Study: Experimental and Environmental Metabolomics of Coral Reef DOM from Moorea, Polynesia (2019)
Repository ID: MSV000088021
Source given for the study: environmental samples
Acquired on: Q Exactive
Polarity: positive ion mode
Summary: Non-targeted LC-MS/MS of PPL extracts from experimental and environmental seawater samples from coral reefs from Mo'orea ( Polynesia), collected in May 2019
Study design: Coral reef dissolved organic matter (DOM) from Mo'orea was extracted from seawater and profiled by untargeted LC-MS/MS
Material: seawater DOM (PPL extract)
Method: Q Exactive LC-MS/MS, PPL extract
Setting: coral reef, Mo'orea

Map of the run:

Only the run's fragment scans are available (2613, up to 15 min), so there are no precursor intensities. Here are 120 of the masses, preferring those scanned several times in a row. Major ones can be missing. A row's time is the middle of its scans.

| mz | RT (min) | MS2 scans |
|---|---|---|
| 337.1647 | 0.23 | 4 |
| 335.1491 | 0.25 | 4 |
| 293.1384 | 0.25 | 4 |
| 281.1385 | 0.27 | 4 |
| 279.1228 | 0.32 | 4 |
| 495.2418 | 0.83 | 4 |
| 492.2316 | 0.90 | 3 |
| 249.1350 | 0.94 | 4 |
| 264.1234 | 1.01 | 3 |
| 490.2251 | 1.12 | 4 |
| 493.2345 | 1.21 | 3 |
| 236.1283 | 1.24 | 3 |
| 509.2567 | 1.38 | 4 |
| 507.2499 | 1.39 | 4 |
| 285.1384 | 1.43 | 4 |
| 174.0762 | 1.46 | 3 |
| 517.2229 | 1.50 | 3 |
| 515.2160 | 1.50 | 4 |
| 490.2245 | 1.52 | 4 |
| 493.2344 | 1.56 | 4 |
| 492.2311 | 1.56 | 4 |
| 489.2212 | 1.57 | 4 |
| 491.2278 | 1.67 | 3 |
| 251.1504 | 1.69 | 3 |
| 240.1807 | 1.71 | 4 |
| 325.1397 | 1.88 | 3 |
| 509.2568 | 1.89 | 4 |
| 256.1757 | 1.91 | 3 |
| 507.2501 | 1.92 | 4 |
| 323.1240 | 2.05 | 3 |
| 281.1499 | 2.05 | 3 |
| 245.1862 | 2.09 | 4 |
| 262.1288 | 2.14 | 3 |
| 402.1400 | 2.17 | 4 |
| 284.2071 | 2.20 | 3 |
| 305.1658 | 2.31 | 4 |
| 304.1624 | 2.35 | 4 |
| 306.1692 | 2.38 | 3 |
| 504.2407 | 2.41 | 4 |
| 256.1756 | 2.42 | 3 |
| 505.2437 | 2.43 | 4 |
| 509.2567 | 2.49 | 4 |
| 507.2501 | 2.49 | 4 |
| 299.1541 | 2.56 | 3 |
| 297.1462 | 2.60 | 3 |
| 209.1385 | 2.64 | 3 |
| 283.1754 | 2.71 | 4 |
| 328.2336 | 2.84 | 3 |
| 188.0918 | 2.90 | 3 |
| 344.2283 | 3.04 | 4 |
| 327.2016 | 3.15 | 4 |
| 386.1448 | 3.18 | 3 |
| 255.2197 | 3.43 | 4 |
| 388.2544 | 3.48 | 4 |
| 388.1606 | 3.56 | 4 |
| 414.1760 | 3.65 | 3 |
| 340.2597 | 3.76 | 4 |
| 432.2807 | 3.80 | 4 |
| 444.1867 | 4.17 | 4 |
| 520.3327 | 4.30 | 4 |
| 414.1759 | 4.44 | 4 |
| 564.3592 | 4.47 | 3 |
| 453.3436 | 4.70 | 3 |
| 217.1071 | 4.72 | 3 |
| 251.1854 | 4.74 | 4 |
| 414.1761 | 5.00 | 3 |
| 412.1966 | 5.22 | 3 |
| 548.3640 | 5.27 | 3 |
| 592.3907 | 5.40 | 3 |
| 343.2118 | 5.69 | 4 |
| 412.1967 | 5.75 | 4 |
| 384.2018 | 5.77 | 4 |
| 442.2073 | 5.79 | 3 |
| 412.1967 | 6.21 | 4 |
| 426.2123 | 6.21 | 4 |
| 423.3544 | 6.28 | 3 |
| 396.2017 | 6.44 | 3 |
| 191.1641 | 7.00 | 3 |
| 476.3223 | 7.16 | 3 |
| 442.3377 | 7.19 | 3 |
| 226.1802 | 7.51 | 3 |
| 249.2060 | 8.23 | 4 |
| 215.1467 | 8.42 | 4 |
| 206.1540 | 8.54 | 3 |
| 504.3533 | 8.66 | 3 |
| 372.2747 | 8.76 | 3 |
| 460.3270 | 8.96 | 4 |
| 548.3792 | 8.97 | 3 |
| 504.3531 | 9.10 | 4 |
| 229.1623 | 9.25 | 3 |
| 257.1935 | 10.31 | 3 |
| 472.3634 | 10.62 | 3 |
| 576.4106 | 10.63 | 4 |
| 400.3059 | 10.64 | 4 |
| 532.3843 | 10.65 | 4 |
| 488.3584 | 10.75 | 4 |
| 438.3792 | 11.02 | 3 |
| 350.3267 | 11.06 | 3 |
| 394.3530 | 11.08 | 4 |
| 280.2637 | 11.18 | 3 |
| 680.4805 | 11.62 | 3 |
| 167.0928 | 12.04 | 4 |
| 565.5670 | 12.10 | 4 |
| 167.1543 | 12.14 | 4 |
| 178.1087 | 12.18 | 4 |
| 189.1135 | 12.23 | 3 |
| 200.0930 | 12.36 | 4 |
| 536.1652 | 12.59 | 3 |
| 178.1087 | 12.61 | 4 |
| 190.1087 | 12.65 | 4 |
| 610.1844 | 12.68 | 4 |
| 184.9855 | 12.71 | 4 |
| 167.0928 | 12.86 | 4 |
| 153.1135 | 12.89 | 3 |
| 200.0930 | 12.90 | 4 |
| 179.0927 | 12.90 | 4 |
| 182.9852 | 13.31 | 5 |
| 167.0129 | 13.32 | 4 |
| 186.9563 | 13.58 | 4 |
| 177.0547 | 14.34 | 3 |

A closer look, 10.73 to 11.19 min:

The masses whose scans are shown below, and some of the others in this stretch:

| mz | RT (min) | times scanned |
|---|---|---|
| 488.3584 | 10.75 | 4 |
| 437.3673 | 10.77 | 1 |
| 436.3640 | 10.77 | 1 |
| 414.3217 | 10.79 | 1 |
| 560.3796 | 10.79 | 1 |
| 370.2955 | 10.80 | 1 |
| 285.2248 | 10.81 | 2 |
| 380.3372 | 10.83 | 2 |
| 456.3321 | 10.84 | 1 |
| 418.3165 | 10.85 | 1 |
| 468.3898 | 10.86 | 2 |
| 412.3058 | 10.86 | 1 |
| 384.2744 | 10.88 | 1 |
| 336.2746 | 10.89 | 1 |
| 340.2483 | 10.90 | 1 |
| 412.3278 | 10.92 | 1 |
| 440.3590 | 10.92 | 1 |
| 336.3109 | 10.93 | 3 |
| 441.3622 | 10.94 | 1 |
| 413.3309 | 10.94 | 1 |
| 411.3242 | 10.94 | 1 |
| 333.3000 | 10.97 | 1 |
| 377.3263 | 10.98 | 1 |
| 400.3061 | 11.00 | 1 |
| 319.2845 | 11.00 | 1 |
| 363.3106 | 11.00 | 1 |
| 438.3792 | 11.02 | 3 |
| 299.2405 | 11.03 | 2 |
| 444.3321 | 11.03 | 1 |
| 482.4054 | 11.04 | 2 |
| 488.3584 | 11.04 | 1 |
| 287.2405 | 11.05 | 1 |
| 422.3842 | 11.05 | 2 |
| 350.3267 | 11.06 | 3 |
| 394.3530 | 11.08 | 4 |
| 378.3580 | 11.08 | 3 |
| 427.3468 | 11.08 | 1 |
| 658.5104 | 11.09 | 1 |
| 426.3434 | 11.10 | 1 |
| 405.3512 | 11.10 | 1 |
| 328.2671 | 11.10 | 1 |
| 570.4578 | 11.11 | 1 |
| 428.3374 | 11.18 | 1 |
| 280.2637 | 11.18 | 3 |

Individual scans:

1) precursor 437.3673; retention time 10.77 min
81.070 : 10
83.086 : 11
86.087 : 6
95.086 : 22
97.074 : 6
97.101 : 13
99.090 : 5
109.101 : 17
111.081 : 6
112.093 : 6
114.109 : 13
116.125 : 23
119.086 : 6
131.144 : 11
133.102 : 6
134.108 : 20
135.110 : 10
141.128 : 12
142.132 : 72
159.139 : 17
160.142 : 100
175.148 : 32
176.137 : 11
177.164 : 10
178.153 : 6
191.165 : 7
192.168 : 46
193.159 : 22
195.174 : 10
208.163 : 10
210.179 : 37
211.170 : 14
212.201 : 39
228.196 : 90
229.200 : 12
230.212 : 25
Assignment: Fragments with one fitting formula: 141.128 C9H17O+, 133.102 C10H13+, 119.086 C9H11+, 111.081 C7H11O+, 109.101 C8H13+, 97.101 C7H13+, 95.086 C7H11+, 83.086 C6H11+, 81.070 C6H9+.

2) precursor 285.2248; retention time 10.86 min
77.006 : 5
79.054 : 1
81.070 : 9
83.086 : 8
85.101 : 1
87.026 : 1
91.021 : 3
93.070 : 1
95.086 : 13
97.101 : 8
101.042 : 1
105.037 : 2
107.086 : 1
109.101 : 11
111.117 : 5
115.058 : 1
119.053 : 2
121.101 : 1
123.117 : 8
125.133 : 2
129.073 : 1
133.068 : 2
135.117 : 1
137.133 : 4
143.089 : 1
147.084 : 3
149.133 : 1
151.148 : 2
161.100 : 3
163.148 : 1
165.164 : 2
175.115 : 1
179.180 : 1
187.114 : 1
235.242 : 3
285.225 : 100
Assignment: Ion C17H33OS+, likely [M+H]+ of C17H32OS; structure open.
Peak assignments: 77.006 C2H5OS+; 79.054 C6H7+; 81.070 C6H9+; 83.086 C6H11+; 85.101 C6H13+; 87.026 C4H7S+ (C13H26O lost); 91.021 C3H7OS+ (C14H26 lost); 93.070 C7H9+; 95.086 C7H11+ (C10H22OS lost); 97.101 C7H13+ (C10H20OS lost); 101.042 C5H9S+ (C12H24O lost); 105.037 C4H9OS+ (C13H24 lost); 107.086 C8H11+; 109.101 C8H13+ (C9H20OS lost); 111.117 C8H15+ (C9H18OS lost); 115.058 C6H11S+ (C11H22O lost); 119.053 C5H11OS+ (C12H22 lost); 121.101 C9H13+; 123.117 C9H15+ (C8H18OS lost); 125.133 C9H17+ (C8H16OS lost); 129.073 C7H13S+ (C10H20O lost); 133.068 C6H13OS+ (C11H20 lost); 135.117 C10H15+; 137.133 C10H17+ (C7H16OS lost); 143.089 C8H15S+ (C9H18O lost); 147.084 C7H15OS+ (C10H18 lost); 149.133 C11H17+; 151.148 C11H19+ (C6H14OS lost); 161.100 C8H17OS+ (C9H16 lost); 163.148 C12H19+; 165.164 C12H21+ (C5H12OS lost); 175.115 C9H19OS+ (C8H14 lost); 179.180 C13H23+ (C4H10OS lost); 235.242 C17H31+ (H2OS lost); 285.225 C17H33OS+ precursor

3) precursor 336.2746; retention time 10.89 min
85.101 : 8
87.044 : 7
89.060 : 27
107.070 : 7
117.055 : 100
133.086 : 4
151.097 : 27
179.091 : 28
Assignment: Composition C17H38NO5+; not identified further.
Peak assignments: 85.101 C6H13+; 87.044 C4H7O2+; 107.070 C4H11O3+; 117.055 C5H9O3+; 151.097 C6H15O4+ (C11H23NO lost); 179.091 C7H15O5+ (C10H23N lost)

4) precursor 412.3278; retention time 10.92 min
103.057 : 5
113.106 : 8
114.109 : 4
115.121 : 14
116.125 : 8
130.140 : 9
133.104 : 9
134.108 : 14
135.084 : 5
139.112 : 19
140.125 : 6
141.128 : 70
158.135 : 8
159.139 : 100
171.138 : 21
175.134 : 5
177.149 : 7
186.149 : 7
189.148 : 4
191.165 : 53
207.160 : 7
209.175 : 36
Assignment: Fragments with one fitting formula: 171.138 C10H19O2+, 141.128 C9H17O+, 139.112 C9H15O+.

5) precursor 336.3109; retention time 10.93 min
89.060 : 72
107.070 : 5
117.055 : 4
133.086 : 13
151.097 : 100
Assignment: Likely Triethylene Glycol Monododecyl Ether, CCCCCCCCCCCCOCCOCCOCCO or a close isomer (C18H38O4, [M+NH4]+).
Peak assignments: 107.070 C4H11O3+; 117.055 C5H9O3+; 151.097 C6H15O4+ (C12H27N lost)

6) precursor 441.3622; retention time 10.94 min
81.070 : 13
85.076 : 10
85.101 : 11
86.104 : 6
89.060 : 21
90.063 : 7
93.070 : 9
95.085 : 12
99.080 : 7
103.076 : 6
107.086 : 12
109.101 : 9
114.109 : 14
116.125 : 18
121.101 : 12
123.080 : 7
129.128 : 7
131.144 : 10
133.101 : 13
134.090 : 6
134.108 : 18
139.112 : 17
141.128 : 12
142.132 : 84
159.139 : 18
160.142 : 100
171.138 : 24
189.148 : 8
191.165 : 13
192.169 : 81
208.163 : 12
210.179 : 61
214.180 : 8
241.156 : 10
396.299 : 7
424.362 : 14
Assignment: Fragments with one fitting formula: 171.138 C10H19O2+, 139.112 C9H15O+, 133.101 C10H13+, 131.144 C8H19O+, 123.080 C8H11O+, 121.101 C9H13+, 109.101 C8H13+, 107.086 C8H11+, 103.076 C5H11O2+, 99.080 C6H11O+, 95.085 C7H11+, 93.070 C7H9+, 89.060 C4H9O2+, 85.101 C6H13+, 85.076 C4H9N2+, 81.070 C6H9+. Often a marker: 89.060 (polyethylene glycol unit); isomers are possible.

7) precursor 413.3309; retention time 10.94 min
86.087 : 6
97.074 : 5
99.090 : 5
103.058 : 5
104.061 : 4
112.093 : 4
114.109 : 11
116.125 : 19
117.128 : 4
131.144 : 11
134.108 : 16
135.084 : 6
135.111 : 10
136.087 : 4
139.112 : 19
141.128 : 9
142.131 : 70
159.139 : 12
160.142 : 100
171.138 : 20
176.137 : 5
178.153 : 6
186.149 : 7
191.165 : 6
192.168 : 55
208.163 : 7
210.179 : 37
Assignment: Fragments with one fitting formula: 171.138 C10H19O2+, 139.112 C9H15O+.

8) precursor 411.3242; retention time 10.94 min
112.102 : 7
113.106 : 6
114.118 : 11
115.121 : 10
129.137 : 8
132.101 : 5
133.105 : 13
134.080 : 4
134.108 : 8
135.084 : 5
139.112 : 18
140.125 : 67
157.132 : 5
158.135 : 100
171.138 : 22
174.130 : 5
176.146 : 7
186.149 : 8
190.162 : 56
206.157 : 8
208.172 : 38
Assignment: Fragments with one fitting formula: 171.138 C10H19O2+, 139.112 C9H15O+.

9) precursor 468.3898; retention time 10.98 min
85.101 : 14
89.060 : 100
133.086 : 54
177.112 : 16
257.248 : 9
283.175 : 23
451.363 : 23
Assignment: Ion C24H54NO7+, likely [M+NH4]+ of C24H50O7; structure open.
Peak assignments: 85.101 C6H13+; 257.248 C16H33O2+; 283.175 C12H27O7+ (C12H27N lost); 451.363 C24H51O7+ (NH3 lost)
Ranked candidates for C24H50O7 [M+NH4]+: Hexaethylene glycol monododecyl ether, CCCCCCCCCCCCOCCOCCOCCOCCOCCOCCO (38%); CCCCCCCCCCC(C)OCCOCCOCCOCCOCCOCCO (in silico) (5%); other (57%)

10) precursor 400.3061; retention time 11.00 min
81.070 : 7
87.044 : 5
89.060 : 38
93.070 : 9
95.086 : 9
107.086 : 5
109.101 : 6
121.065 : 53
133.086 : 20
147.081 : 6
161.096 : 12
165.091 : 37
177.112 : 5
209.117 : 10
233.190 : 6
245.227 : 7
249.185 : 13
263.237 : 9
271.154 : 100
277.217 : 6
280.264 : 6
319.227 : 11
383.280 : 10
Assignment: Composition C22H42NO5+; not identified further.
Peak assignments: 81.070 C6H9+; 87.044 C4H7O2+; 93.070 C7H9+; 95.086 C7H11+; 107.086 C8H11+; 109.101 C8H13+; 121.065 C8H9O+; 147.081 C10H11O+; 161.096 C11H13O+; 165.091 C10H13O2+; 209.117 C12H17O3+; 263.237 C18H31O+ (C4H11NO4 lost); 271.154 C14H23O5+ (C8H19N lost); 280.264 C18H34NO+ (C4H8O4 lost); 319.227 C20H31O3+; 383.280 C22H39O5+ (NH3 lost)

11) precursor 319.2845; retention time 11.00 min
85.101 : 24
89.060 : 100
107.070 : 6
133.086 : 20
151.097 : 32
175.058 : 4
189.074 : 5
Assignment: Comes out with scan 5, and the two masses fit one molecule, C18H38O4, as [M+NH4]+ there and [M+H]+ here. Formula C18H38O4, ion [M+H]+. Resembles Triethylene Glycol Monododecyl Ether (CCCCCCCCCCCCOCCOCCOCCO) but not peak for peak; possibly an isomer. Chain isomers are possible.
Peak assignments: 85.101 C6H13+; 107.070 C4H11O3+; 151.097 C6H15O4+ (C12H24 lost)

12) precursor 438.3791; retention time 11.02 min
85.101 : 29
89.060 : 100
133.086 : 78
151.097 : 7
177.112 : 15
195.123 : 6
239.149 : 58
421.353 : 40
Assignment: Ion C23H52NO6+, likely [M+NH4]+ of C23H48O6; structure open.
Peak assignments: 85.101 C6H13+; 151.097 C6H15O4+; 195.123 C8H19O5+; 239.149 C10H23O6+ (C13H29N lost); 421.353 C23H49O6+ (NH3 lost)

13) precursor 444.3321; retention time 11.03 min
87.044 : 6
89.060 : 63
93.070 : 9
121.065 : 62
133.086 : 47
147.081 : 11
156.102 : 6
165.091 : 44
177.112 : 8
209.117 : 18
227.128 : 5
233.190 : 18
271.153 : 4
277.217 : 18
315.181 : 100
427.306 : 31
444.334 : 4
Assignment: Composition C24H46NO6+; not identified further. Class: Benzene and substituted derivatives.
Peak assignments: 87.044 C4H7O2+; 93.070 C7H9+; 121.065 C8H9O+; 147.081 C10H11O+; 156.102 C8H14NO2+; 165.091 C10H13O2+; 209.117 C12H17O3+; 227.128 C12H19O4+; 233.190 C16H25O+; 315.181 C16H27O6+ (C8H19N lost); 427.306 C24H43O6+ (NH3 lost); 444.334 C24H46NO6+ precursor

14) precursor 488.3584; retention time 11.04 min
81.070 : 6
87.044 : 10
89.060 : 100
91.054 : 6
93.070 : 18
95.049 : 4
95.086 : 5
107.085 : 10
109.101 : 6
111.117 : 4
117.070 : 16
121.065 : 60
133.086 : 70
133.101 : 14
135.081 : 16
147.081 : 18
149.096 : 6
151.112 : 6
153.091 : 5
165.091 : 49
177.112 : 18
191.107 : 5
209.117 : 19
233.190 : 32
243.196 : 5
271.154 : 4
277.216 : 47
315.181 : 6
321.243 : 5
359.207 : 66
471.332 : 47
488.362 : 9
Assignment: Tentatively CC(C)(C)CC(C)(C)c1ccc(OCCOCCOCCOCCOCCOCCO)cc1 (C26H46O7, [M+NH4]+).
Peak assignments: 81.070 C6H9+; 87.044 C4H7O2+; 91.054 C7H7+; 93.070 C7H9+; 95.049 C6H7O+; 95.086 C7H11+; 107.085 C8H11+; 109.101 C8H13+; 111.117 C8H15+; 117.070 C9H9+; 121.065 C8H9O+; 133.101 C10H13+; 135.081 C9H11O+; 147.081 C10H11O+; 149.096 C10H13O+; 151.112 C10H15O+; 153.091 C9H13O2+; 165.091 C10H13O2+; 191.107 C12H15O2+; 209.117 C12H17O3+; 233.190 C16H25O+; 243.196 C14H27O3+; 271.154 C14H23O5+; 315.181 C16H27O6+ (C10H23NO lost); 359.207 C18H31O7+ (C8H19N lost); 471.332 C26H47O7+ (NH3 lost); 488.362 C26H50NO7+ precursor
Ranked candidates for C26H46O7 [M+NH4]+: CC(C)(C)CC(C)(C)c1ccc(OCCOCCOCCOCCOCCOCCO)cc1 (52%); other (48%)

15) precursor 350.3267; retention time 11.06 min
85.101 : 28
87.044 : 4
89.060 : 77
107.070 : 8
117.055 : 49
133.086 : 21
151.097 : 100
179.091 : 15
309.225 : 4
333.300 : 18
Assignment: Ion C19H44NO4+, likely [M+NH4]+ of C19H40O4; structure open.
Peak assignments: 85.101 C6H13+; 87.044 C4H7O2+; 107.070 C4H11O3+; 117.055 C5H9O3+; 151.097 C6H15O4+ (C13H29N lost); 333.300 C19H41O4+ (NH3 lost)
Ranked candidates for C19H40O4 [M+NH4]+: 2-[2-(2-tridecoxyethoxy)ethoxy]ethanol, CCCCCCCCCCCCCOCCOCCOCCO (48%); other (52%)

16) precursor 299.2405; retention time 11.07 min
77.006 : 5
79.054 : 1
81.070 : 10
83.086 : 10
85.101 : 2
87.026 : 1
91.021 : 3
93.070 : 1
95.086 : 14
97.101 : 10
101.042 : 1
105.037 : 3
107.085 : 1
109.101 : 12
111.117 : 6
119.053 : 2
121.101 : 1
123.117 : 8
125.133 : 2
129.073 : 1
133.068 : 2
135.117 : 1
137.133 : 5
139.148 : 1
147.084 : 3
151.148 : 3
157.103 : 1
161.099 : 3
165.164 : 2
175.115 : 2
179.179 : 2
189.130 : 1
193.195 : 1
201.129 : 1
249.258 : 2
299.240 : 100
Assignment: Ion C18H35OS+, likely [M+H]+ of C18H34OS; structure open.
Peak assignments: 77.006 C2H5OS+; 79.054 C6H7+; 81.070 C6H9+; 83.086 C6H11+; 85.101 C6H13+; 87.026 C4H7S+; 91.021 C3H7OS+; 93.070 C7H9+; 95.086 C7H11+; 97.101 C7H13+; 101.042 C5H9S+ (C13H26O lost); 105.037 C4H9OS+ (C14H26 lost); 107.085 C8H11+; 109.101 C8H13+ (C10H22OS lost); 111.117 C8H15+ (C10H20OS lost); 119.053 C5H11OS+ (C13H24 lost); 121.101 C9H13+; 123.117 C9H15+ (C9H20OS lost); 125.133 C9H17+ (C9H18OS lost); 129.073 C7H13S+ (C11H22O lost); 133.068 C6H13OS+ (C12H22 lost); 135.117 C10H15+; 137.133 C10H17+ (C8H18OS lost); 139.148 C10H19+ (C8H16OS lost); 147.084 C7H15OS+ (C11H20 lost); 151.148 C11H19+ (C7H16OS lost); 161.099 C8H17OS+ (C10H18 lost); 165.164 C12H21+ (C6H14OS lost); 175.115 C9H19OS+ (C9H16 lost); 179.179 C13H23+ (C5H12OS lost); 189.130 C10H21OS+ (C8H14 lost); 193.195 C14H25+ (C4H10OS lost); 249.258 C18H33+ (H2OS lost); 299.240 C18H35OS+ precursor

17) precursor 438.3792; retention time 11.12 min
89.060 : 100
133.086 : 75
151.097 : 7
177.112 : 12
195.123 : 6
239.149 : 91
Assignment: Ion C23H52NO6+, likely [M+NH4]+ of C23H48O6; structure open.
Peak assignments: 151.097 C6H15O4+; 195.123 C8H19O5+; 239.149 C10H23O6+ (C13H29N lost)
Ranked candidates for C23H48O6 [M+NH4]+: 2-[2-[2-[2-(2-tridecoxyethoxy)ethoxy]ethoxy]ethoxy]ethanol, CCCCCCCCCCCCCOCCOCCOCCOCCOCCO (20%); CCCCCCCCCCCC(C)OCCOCCOCCOCCOCCO (in silico) (11%); other (69%)

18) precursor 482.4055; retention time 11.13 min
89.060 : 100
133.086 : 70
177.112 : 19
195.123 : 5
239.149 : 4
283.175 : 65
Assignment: Ion C25H56NO7+, likely [M+NH4]+ of C25H52O7; structure open.
Peak assignments: 195.123 C8H19O5+; 239.149 C10H23O6+; 283.175 C12H27O7+ (C13H29N lost)
Ranked candidates for C25H52O7 [M+NH4]+: CCCCCCCCCCCCCOCCOCCOCCOCCOCCOCCO (27%); CCCCCCCCCCCC(C)OCCOCCOCCOCCOCCOCCO (in silico) (8%); other (65%)

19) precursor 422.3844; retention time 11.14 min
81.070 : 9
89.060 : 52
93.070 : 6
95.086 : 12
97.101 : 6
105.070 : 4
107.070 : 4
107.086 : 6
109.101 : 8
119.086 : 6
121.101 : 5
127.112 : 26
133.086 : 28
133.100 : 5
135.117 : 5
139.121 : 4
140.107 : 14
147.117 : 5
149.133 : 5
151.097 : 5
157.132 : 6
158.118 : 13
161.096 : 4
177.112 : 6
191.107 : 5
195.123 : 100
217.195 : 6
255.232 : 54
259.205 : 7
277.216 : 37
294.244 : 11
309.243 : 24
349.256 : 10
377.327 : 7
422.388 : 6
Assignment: Ion C23H52NO5+, likely [M+NH4]+ of C23H48O5; structure open.
Peak assignments: 81.070 C6H9+; 93.070 C7H9+; 95.086 C7H11+; 97.101 C7H13+; 105.070 C8H9+; 107.070 C4H11O3+; 107.086 C8H11+; 109.101 C8H13+; 119.086 C9H11+; 121.101 C9H13+; 127.112 C8H15O+; 133.100 C10H13+; 135.117 C10H15+; 147.117 C11H15+; 149.133 C11H17+; 151.097 C6H15O4+; 158.118 C8H16NO2+; 195.123 C8H19O5+; 217.195 C16H25+; 377.327 C21H45O5+ (C2H7N lost); 422.388 C23H52NO5+ precursor
Ranked candidates for C23H48O5 [M+NH4]+: 2-[2-[2-(2-pentadecoxyethoxy)ethoxy]ethoxy]ethanol, CCCCCCCCCCCCCCCOCCOCCOCCOCCO (52%); CC(C)CCCC(C)CCCC(C)CCOCCOCCOCCOCCO (5%); other (43%)

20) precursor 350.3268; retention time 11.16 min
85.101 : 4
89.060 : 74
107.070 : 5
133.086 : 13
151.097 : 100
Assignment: [M+NH4]+ of C19H40O4; a weak lead is 2-[2-(2-tridecoxyethoxy)ethoxy]ethanol, CCCCCCCCCCCCCOCCOCCOCCO or something close to it. Class: Organooxygen compounds.
Peak assignments: 85.101 C6H13+; 107.070 C4H11O3+; 151.097 C6H15O4+ (C13H29N lost)

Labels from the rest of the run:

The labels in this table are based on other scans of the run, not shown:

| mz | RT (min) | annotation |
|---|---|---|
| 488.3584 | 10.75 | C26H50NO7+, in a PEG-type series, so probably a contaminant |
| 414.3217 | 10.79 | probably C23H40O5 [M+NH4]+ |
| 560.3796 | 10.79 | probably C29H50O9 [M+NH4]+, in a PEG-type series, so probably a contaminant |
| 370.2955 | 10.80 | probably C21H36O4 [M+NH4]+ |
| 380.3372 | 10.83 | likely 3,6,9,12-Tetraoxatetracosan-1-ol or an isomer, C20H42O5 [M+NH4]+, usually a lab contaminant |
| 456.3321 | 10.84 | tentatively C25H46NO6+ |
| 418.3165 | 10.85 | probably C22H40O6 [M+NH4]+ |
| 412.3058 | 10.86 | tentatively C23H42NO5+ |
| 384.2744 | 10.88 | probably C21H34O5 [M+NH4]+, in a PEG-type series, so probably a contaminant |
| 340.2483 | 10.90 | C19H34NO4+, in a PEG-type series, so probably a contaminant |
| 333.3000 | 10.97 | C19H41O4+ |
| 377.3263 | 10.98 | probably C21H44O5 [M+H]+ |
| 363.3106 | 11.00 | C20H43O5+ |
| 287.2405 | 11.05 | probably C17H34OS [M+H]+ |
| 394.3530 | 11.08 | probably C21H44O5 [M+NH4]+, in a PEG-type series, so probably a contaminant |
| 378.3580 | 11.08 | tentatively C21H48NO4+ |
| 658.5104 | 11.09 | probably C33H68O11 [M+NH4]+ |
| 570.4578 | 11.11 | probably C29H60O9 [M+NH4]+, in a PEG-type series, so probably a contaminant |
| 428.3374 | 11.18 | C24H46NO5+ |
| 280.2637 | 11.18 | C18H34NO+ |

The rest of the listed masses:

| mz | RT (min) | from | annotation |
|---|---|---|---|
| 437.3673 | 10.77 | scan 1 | unknown |
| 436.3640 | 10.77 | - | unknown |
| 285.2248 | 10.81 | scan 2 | probably C17H32OS [M+H]+ |
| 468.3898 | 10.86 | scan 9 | probably C24H50O7 [M+NH4]+ |
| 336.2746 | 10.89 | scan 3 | C17H38NO5+ |
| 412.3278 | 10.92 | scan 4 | unknown |
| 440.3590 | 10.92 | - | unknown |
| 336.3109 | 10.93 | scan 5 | likely Triethylene Glycol Monododecyl Ether or an isomer, C18H38O4 [M+NH4]+, usually a lab contaminant |
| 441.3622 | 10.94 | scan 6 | unknown |
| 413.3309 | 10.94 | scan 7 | unknown |
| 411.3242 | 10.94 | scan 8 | unknown |
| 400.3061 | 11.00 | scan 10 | C22H42NO5+ |
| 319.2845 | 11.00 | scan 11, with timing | probably [M+H]+ of the molecule that gives 336.3109 (likely Triethylene Glycol Monododecyl Ether or an isomer), usually a lab contaminant |
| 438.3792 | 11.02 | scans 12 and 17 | probably C23H48O6 [M+NH4]+, in a PEG-type series, so probably a contaminant |
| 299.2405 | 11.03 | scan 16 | probably C18H34OS [M+H]+ |
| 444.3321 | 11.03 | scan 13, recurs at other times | C24H46NO6+ (perhaps background, or a peak's tail) |
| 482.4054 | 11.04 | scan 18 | probably C25H52O7 [M+NH4]+, in a PEG-type series, so probably a contaminant |
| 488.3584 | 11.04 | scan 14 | tentatively CC(C)(C)CC(C)(C)c1ccc(OCCOCCOCCOCCOCCOCCO)cc1, C26H46O7 [M+NH4]+, usually a lab contaminant |
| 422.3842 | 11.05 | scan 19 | probably C23H48O5 [M+NH4]+ |
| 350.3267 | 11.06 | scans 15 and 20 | tentatively 2-[2-(2-tridecoxyethoxy)ethoxy]ethanol or an isomer, C19H40O4 [M+NH4]+, usually a lab contaminant |
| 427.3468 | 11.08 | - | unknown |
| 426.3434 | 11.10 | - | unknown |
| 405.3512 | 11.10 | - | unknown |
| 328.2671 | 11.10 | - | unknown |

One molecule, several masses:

- At 10.93 min, 2 masses probably come from one molecule, likely Triethylene Glycol Monododecyl Ether or an isomer (C18H38O4), usually a lab contaminant: 336.3109 [M+NH4]+ and 319.2845 [M+H]+.